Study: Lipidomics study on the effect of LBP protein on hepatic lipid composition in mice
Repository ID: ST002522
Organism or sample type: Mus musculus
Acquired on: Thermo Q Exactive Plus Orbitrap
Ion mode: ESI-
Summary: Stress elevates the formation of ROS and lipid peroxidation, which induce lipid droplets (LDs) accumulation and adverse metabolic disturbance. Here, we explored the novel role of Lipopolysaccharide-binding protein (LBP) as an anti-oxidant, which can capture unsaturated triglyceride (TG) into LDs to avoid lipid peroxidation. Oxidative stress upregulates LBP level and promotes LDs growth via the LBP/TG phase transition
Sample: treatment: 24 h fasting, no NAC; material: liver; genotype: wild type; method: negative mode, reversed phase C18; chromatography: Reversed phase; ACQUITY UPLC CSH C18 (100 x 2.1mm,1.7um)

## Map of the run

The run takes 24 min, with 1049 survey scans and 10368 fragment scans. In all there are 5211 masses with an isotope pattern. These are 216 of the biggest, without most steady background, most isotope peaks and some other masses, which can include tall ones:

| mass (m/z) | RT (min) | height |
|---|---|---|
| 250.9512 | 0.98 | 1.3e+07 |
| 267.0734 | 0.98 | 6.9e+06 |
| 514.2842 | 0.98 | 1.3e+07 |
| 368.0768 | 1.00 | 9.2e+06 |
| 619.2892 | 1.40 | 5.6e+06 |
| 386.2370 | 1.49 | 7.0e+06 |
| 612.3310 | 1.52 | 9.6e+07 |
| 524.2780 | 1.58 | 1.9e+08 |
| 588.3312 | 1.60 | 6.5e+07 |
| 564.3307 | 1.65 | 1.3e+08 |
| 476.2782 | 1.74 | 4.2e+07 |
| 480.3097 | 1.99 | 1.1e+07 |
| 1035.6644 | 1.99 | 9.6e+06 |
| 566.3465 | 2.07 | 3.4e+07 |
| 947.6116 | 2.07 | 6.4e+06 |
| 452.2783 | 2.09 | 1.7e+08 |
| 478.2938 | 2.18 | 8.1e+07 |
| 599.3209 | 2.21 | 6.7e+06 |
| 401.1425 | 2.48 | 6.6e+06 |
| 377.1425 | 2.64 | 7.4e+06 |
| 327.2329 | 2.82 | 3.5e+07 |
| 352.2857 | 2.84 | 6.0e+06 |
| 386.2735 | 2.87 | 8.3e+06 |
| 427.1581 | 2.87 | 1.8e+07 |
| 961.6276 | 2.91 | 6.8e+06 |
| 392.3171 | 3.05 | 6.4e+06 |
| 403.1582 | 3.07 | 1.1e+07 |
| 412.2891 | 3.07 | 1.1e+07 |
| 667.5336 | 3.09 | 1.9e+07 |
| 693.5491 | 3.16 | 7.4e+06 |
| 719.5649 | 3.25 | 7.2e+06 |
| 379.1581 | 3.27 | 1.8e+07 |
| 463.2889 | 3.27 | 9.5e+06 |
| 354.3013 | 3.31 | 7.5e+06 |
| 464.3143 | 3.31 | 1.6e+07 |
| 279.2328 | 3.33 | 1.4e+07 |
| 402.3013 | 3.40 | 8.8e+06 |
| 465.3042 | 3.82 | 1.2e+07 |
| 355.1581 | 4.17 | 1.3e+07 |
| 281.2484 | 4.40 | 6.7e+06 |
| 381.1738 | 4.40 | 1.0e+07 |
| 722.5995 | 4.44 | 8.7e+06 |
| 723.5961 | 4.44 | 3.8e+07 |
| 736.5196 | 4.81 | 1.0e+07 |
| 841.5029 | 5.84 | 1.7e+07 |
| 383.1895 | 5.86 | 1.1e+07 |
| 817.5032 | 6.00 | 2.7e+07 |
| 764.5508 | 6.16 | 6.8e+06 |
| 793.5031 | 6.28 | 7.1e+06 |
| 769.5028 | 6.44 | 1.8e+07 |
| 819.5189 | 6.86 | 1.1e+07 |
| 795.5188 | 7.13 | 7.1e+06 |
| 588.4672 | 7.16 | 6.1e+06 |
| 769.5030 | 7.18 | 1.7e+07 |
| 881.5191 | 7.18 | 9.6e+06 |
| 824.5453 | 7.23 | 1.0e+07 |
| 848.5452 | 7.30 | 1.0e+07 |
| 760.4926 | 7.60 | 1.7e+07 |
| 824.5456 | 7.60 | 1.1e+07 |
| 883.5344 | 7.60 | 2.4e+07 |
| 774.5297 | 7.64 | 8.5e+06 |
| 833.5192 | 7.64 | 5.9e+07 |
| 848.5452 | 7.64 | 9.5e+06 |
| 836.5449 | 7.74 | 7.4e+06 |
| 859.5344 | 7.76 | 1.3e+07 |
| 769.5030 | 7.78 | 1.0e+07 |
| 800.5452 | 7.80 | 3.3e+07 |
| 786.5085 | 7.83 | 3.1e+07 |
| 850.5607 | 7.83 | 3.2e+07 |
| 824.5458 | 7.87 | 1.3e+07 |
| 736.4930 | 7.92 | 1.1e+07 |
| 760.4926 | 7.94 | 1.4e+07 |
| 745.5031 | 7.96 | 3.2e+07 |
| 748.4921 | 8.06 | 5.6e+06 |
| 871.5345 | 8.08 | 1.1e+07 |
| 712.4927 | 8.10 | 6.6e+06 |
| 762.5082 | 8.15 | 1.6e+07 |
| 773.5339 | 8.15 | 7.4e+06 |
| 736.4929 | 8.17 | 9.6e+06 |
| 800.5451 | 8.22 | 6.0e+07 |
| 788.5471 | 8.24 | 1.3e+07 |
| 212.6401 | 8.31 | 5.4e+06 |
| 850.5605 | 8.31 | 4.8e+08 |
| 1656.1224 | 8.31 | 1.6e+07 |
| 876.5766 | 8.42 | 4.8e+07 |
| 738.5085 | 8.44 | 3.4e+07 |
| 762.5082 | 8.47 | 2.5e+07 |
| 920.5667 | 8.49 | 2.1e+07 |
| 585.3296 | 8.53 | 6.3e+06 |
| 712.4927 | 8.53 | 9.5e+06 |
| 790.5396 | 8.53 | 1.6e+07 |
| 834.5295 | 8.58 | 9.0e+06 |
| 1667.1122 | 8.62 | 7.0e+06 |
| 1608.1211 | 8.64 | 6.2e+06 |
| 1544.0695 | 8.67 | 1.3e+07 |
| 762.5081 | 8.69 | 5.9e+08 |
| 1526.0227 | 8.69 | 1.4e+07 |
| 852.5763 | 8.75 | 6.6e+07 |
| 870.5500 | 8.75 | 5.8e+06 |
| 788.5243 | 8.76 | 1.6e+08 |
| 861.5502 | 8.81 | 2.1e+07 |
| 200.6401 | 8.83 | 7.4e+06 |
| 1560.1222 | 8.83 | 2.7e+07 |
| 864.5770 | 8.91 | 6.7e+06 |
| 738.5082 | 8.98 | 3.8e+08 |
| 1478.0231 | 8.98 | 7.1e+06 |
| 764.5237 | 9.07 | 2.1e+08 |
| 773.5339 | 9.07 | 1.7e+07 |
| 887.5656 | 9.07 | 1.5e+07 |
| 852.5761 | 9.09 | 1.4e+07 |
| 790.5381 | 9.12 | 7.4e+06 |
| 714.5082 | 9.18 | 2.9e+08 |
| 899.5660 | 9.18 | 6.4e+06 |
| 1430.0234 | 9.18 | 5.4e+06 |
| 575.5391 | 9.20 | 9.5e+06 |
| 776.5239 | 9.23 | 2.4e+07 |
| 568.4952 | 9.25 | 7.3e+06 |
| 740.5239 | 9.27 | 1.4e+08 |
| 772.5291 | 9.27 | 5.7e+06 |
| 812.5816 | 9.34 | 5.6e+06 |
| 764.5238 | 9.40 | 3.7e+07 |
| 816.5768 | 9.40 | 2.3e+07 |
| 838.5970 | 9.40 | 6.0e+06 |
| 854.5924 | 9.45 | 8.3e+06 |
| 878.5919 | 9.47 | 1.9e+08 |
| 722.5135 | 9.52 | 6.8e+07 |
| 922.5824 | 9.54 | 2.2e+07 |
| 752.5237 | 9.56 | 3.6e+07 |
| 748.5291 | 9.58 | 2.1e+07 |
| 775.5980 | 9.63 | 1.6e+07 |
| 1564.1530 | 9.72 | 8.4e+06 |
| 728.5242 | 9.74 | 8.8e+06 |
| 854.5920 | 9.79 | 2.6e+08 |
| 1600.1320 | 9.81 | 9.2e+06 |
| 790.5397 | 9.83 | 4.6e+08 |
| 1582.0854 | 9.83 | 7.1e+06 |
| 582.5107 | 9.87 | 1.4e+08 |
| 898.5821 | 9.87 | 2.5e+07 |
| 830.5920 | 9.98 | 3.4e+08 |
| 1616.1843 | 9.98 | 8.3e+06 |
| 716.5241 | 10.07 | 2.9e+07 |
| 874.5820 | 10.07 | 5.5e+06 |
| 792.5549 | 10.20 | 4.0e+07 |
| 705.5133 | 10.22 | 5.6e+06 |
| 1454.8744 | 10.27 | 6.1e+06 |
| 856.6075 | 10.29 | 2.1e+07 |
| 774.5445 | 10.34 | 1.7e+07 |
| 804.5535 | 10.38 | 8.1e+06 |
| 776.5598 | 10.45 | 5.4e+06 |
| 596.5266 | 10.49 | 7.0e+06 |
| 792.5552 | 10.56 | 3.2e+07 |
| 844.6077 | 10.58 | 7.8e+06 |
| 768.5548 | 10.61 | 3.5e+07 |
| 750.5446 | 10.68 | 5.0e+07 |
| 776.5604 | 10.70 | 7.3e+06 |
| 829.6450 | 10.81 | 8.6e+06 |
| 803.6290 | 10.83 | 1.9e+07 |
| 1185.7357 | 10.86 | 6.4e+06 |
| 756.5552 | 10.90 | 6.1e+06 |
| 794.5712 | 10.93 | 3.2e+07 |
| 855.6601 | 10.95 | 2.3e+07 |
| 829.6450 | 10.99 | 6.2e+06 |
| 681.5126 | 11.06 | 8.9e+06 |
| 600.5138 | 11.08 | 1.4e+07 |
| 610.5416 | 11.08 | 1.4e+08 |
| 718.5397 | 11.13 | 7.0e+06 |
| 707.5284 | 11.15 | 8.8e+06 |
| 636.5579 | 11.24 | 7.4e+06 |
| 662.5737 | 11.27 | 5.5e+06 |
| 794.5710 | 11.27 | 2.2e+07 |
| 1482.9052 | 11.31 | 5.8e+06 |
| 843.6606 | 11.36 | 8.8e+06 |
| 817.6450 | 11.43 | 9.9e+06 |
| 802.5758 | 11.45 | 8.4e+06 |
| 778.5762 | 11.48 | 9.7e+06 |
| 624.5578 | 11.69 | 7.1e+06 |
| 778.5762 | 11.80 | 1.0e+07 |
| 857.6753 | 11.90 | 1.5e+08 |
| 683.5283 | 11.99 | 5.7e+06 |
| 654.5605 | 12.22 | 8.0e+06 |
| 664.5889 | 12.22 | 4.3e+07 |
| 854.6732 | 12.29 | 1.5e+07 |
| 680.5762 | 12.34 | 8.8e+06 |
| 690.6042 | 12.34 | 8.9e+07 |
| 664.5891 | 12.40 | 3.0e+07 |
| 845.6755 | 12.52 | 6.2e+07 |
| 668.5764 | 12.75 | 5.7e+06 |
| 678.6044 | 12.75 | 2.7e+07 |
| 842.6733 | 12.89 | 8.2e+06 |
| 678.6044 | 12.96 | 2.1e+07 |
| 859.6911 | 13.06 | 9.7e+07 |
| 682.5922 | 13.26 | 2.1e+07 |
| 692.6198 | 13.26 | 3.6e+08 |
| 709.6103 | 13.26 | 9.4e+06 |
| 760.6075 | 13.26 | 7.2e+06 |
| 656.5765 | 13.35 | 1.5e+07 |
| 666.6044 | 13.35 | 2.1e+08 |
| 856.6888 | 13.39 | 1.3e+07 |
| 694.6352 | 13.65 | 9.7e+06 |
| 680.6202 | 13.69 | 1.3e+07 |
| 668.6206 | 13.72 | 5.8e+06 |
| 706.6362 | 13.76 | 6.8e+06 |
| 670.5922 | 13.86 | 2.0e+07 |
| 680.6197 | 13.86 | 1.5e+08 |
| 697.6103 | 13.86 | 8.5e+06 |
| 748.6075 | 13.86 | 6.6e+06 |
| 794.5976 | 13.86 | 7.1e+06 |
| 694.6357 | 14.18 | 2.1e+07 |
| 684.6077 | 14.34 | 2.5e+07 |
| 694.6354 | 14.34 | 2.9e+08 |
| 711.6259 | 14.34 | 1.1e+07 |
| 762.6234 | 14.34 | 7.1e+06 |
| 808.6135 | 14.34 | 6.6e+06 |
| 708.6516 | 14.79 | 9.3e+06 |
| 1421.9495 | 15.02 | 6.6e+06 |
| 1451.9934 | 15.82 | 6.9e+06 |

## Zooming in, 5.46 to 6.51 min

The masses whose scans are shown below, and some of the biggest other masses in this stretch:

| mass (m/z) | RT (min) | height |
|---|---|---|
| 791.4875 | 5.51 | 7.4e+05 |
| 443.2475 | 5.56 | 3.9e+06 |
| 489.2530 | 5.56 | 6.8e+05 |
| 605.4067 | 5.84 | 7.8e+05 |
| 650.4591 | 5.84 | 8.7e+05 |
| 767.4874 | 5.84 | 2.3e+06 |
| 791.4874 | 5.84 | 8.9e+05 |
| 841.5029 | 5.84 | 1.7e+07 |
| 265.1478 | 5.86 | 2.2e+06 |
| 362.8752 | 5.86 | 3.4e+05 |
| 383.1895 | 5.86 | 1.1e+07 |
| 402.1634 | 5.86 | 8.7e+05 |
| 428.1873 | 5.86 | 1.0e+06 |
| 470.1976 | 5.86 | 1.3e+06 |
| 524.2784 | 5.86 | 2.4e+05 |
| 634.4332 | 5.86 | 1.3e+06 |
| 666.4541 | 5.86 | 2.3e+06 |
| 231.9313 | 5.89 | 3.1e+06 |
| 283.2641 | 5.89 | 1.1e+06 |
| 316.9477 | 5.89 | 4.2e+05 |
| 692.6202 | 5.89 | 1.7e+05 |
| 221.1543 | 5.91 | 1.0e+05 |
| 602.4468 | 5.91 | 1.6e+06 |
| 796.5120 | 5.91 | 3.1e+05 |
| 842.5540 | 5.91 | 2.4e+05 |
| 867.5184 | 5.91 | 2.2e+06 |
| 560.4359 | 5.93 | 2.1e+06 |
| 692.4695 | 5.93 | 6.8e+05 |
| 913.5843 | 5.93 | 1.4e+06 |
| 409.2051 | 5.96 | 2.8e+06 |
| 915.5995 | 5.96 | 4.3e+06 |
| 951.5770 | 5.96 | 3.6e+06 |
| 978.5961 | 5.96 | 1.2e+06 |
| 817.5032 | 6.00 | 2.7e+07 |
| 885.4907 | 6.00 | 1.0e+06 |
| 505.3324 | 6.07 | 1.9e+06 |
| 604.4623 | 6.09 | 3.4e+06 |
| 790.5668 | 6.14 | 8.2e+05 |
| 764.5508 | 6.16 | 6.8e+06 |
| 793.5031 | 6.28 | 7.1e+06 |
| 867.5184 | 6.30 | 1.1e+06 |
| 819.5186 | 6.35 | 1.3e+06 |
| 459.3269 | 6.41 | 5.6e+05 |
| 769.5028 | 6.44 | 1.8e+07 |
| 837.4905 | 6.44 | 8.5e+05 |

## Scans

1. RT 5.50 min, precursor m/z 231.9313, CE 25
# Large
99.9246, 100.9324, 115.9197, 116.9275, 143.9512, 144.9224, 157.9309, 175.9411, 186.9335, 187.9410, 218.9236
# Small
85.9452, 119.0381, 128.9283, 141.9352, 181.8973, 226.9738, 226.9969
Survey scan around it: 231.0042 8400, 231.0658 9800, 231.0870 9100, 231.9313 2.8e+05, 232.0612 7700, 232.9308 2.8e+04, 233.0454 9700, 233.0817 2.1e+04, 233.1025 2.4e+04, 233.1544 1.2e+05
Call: Reads as inorganic or metal-containing ion.

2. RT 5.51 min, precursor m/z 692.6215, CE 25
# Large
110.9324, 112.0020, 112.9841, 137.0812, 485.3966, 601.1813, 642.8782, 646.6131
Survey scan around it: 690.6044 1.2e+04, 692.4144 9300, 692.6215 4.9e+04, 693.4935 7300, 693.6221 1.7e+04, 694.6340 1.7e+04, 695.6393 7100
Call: Best ion formula, uncertain: C43H82NO5-. This scan alone may not settle the call. Much of the strong signal is not assigned to this ion.

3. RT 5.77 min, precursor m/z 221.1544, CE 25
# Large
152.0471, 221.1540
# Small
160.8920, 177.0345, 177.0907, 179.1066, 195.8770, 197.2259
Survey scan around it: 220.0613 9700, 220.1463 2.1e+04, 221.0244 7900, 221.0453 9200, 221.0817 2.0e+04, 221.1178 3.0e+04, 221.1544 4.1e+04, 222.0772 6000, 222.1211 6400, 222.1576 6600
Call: Composition C14H21O2-; not identified further. May be an in-source fragment. The spectrum may be mixed.

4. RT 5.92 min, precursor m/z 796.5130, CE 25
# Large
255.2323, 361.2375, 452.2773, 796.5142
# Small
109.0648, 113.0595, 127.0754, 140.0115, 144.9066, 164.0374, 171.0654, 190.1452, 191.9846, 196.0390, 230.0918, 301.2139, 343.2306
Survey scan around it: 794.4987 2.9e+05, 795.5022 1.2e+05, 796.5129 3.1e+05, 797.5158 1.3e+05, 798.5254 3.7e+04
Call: Best ion formula, uncertain: C43H75NO10P-. Class: Glycerophospholipids.
Fragment ions: 109.0648: C7H9O-; 127.0754: C7H11O2-; 140.0115: C2H7NO4P-; 171.0654: C8H11O4-; 190.1452: C9H20NO3-; 255.2323: C16H31O2-; 361.2375: C22H33O4-; 452.2773: C21H43NO7P-; 796.5142: C43H75NO10P- (precursor)

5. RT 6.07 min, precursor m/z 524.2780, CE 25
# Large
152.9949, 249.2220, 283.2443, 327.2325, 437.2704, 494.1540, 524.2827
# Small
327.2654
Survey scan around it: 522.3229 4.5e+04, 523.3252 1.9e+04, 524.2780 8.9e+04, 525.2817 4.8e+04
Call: Likely formula C27H44NO7P ([M-H]-, ion C27H43NO7P-). Class: Glycerophospholipids.
Fragment ions: 152.9949: C3H6O5P-; 249.2220: C17H29O-; 327.2325: C22H31O2- loss of C5H12NO5P; 437.2704: C24H40NO4P-•; 524.2827: C27H43NO7P- (precursor)

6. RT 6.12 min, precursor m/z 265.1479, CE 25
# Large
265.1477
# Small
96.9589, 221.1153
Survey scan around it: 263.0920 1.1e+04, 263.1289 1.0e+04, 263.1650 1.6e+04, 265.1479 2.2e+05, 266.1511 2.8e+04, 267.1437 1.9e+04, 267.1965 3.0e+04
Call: Best ion formula, uncertain: C12H25O4S-. This scan alone may not settle the call.

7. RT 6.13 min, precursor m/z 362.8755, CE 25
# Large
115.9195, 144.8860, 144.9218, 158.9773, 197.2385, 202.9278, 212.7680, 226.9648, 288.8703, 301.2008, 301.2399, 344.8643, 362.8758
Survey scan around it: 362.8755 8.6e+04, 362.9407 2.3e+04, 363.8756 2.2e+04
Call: Reads as inorganic or metal-containing ion.

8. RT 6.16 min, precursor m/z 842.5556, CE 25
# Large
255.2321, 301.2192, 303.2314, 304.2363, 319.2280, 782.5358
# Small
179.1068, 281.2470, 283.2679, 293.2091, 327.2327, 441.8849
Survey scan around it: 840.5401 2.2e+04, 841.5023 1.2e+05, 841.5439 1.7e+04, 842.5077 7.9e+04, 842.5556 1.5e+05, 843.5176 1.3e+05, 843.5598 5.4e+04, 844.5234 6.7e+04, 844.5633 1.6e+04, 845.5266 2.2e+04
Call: Composition C45H81NO11P-; not identified further.

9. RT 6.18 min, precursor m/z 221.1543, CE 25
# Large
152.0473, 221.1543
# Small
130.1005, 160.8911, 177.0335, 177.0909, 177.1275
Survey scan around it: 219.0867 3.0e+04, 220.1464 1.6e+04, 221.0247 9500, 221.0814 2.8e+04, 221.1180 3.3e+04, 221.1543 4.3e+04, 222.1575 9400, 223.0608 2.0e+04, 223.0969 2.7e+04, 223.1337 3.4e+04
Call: Composition C14H21O2-; not identified further. May be an in-source fragment. The spectrum may be mixed.

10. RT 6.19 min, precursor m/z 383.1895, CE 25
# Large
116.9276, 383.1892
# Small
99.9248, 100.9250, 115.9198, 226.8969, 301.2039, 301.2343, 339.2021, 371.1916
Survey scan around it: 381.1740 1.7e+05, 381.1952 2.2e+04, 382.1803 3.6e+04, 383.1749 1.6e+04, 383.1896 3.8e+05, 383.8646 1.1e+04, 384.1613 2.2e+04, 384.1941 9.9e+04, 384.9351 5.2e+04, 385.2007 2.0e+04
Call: Reads as iron adduct ion (FeC16H38NO3Cl-).

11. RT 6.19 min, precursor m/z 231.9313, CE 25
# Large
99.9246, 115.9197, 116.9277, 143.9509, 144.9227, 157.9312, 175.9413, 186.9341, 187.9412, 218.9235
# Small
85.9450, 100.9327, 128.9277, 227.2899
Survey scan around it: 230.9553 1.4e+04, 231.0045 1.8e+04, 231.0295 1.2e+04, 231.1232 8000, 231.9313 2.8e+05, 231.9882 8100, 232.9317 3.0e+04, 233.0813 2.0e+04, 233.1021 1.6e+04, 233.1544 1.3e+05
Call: Reads as inorganic or metal-containing ion.

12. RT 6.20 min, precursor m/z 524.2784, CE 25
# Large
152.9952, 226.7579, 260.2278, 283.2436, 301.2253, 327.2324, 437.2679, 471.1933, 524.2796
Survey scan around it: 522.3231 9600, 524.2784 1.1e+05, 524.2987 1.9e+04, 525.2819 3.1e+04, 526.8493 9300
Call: Likely formula C27H44NO7P ([M-H]-, ion C27H43NO7P-). Class: Glycerophospholipids.
Fragment ions: 152.9952: C3H6O5P-; 283.2436: C21H31-; 327.2324: C22H31O2- loss of C5H12NO5P; 524.2796: C27H43NO7P- (precursor)

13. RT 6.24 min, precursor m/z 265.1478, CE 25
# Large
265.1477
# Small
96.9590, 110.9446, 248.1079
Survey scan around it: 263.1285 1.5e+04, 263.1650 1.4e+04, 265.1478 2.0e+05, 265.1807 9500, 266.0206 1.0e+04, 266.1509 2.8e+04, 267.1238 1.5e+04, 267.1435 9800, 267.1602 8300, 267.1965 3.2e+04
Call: Best ion formula, uncertain: C12H25O4S-.

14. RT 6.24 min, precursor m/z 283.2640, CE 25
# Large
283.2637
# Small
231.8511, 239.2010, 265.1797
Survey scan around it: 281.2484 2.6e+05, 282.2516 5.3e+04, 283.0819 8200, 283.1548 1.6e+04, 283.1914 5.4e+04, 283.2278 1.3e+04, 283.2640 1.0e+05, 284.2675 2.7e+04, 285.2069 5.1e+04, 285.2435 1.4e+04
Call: Best ion formula, uncertain: C18H35O2-. May be an in-source fragment.

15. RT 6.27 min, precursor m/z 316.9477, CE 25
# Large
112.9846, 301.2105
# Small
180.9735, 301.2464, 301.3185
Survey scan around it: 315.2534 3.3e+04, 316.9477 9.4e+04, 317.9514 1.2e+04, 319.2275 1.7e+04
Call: Reads as inorganic or metal-containing ion. This scan alone may not settle the call.

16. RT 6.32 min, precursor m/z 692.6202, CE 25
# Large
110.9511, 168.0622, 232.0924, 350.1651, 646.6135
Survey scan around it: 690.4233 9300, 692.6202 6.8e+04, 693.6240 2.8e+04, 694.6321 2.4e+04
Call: Composition C43H82NO5-; not identified further.

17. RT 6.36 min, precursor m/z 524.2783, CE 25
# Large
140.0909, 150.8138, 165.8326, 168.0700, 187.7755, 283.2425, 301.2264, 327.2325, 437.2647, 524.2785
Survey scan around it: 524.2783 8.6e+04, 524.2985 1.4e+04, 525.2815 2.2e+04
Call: Likely formula C27H44NO7P ([M-H]-, ion C27H43NO7P-). Class: Glycerophospholipids.
Fragment ions: 283.2425: C21H31-; 327.2325: C22H31O2- loss of C5H12NO5P; 524.2785: C27H43NO7P- (precursor)

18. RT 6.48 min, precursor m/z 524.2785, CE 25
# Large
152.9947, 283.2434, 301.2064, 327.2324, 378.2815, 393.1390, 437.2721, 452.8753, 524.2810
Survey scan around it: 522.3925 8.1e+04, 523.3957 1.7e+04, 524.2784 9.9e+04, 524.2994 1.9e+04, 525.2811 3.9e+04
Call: A weak lead: LPE 22:6, C27H44NO7P, [M-H]-. This scan alone may not settle the call.
Fragment ions: 152.9947: C3H6O5P-; 283.2434: C21H31-; 327.2324: C22H31O2- loss of C5H12NO5P; 524.2810: C27H43NO7P- (precursor)

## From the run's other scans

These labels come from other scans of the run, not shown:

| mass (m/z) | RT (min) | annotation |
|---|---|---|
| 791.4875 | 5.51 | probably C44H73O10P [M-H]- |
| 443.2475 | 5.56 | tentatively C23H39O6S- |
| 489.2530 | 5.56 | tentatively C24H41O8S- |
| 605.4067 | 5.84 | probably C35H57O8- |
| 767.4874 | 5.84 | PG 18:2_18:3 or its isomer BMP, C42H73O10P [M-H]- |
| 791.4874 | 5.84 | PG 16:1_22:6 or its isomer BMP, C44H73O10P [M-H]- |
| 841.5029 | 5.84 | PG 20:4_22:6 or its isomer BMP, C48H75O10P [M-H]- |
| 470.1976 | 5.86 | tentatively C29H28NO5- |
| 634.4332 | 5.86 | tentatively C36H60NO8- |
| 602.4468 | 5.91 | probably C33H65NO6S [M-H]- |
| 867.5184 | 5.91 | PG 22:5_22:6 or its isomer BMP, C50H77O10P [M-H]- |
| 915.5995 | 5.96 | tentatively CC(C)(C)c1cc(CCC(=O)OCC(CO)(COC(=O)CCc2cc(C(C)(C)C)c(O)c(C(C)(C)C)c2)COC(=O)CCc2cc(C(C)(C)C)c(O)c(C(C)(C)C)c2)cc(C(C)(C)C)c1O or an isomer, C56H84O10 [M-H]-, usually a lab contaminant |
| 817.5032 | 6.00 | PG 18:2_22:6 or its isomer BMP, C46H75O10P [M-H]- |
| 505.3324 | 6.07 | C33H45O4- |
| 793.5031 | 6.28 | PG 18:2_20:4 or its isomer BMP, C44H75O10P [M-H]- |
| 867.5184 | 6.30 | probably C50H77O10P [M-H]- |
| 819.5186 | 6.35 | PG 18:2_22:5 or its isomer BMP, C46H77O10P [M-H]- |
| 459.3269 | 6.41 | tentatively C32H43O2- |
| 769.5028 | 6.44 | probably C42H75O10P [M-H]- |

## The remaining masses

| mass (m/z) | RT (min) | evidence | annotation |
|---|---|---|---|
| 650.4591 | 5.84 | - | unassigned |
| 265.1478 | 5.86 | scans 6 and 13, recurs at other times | tentatively C12H25O4S- (perhaps background, or a peak's tail) |
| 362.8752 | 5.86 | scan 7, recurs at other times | probably an inorganic or metal-containing ion (perhaps background, or a peak's tail) |
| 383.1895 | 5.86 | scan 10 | probably an iron adduct ion |
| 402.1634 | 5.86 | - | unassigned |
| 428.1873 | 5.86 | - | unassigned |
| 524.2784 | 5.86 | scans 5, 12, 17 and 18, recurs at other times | tentatively LPE 22:6, C27H44NO7P [M-H]- (perhaps background, or a peak's tail) |
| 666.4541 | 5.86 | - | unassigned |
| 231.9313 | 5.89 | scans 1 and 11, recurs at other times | probably an inorganic or metal-containing ion (perhaps background, or a peak's tail) |
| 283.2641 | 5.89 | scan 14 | tentatively C18H35O2- |
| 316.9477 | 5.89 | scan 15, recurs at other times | probably an inorganic or metal-containing ion (perhaps background, or a peak's tail) |
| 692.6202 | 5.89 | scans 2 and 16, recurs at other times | tentatively C43H82NO5- (the spectrum may be mixed) (perhaps background, or a peak's tail) |
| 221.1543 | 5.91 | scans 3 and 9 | probably C14H21O2- (the spectrum may be mixed) |
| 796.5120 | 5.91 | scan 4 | tentatively C43H75NO10P- |
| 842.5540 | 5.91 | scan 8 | probably C45H81NO11P- |
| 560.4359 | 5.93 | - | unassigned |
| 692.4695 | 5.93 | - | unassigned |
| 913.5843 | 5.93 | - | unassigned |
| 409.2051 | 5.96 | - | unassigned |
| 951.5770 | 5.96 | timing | probably [M+Cl]- of the molecule that gives 915.5995 (C56H84O10), usually a lab contaminant |
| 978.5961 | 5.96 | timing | probably [M+NO3]- of the molecule that gives 915.5995 (C56H84O10), usually a lab contaminant |
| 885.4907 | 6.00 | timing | probably [M-H+HCOONa]- of the molecule that gives 817.5032 (PG 18:2_22:6 or its isomer BMP) |
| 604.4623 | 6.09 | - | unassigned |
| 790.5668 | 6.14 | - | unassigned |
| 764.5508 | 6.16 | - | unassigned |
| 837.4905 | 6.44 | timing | probably [M-H+HCOONa]- of the molecule that gives 769.5028 (C42H75O10P) |

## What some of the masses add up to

- At 5.96 min, 3 masses probably come from one molecule, tentatively CC(C)(C)c1cc(CCC(=O)OCC(CO)(COC(=O)CCc2cc(C(C)(C)C)c(O)c(C(C)(C)C)c2)COC(=O)CCc2cc(C(C)(C)C)c(O)c(C(C)(C)C)c2)cc(C(C)(C)C)c1O or an isomer (C56H84O10), usually a lab contaminant: 915.5995 [M-H]-, 951.5770 [M+Cl]- and 978.5961 [M+NO3]-.
- At 6.00 min, 2 masses probably come from one molecule, PG 18:2_22:6 or its isomer BMP (C46H75O10P): 817.5032 [M-H]- and 885.4907 [M-H+HCOONa]-.
- At 6.44 min, 2 masses probably come from one molecule, C42H75O10P: 769.5028 [M-H]- and 837.4905 [M-H+HCOONa]-.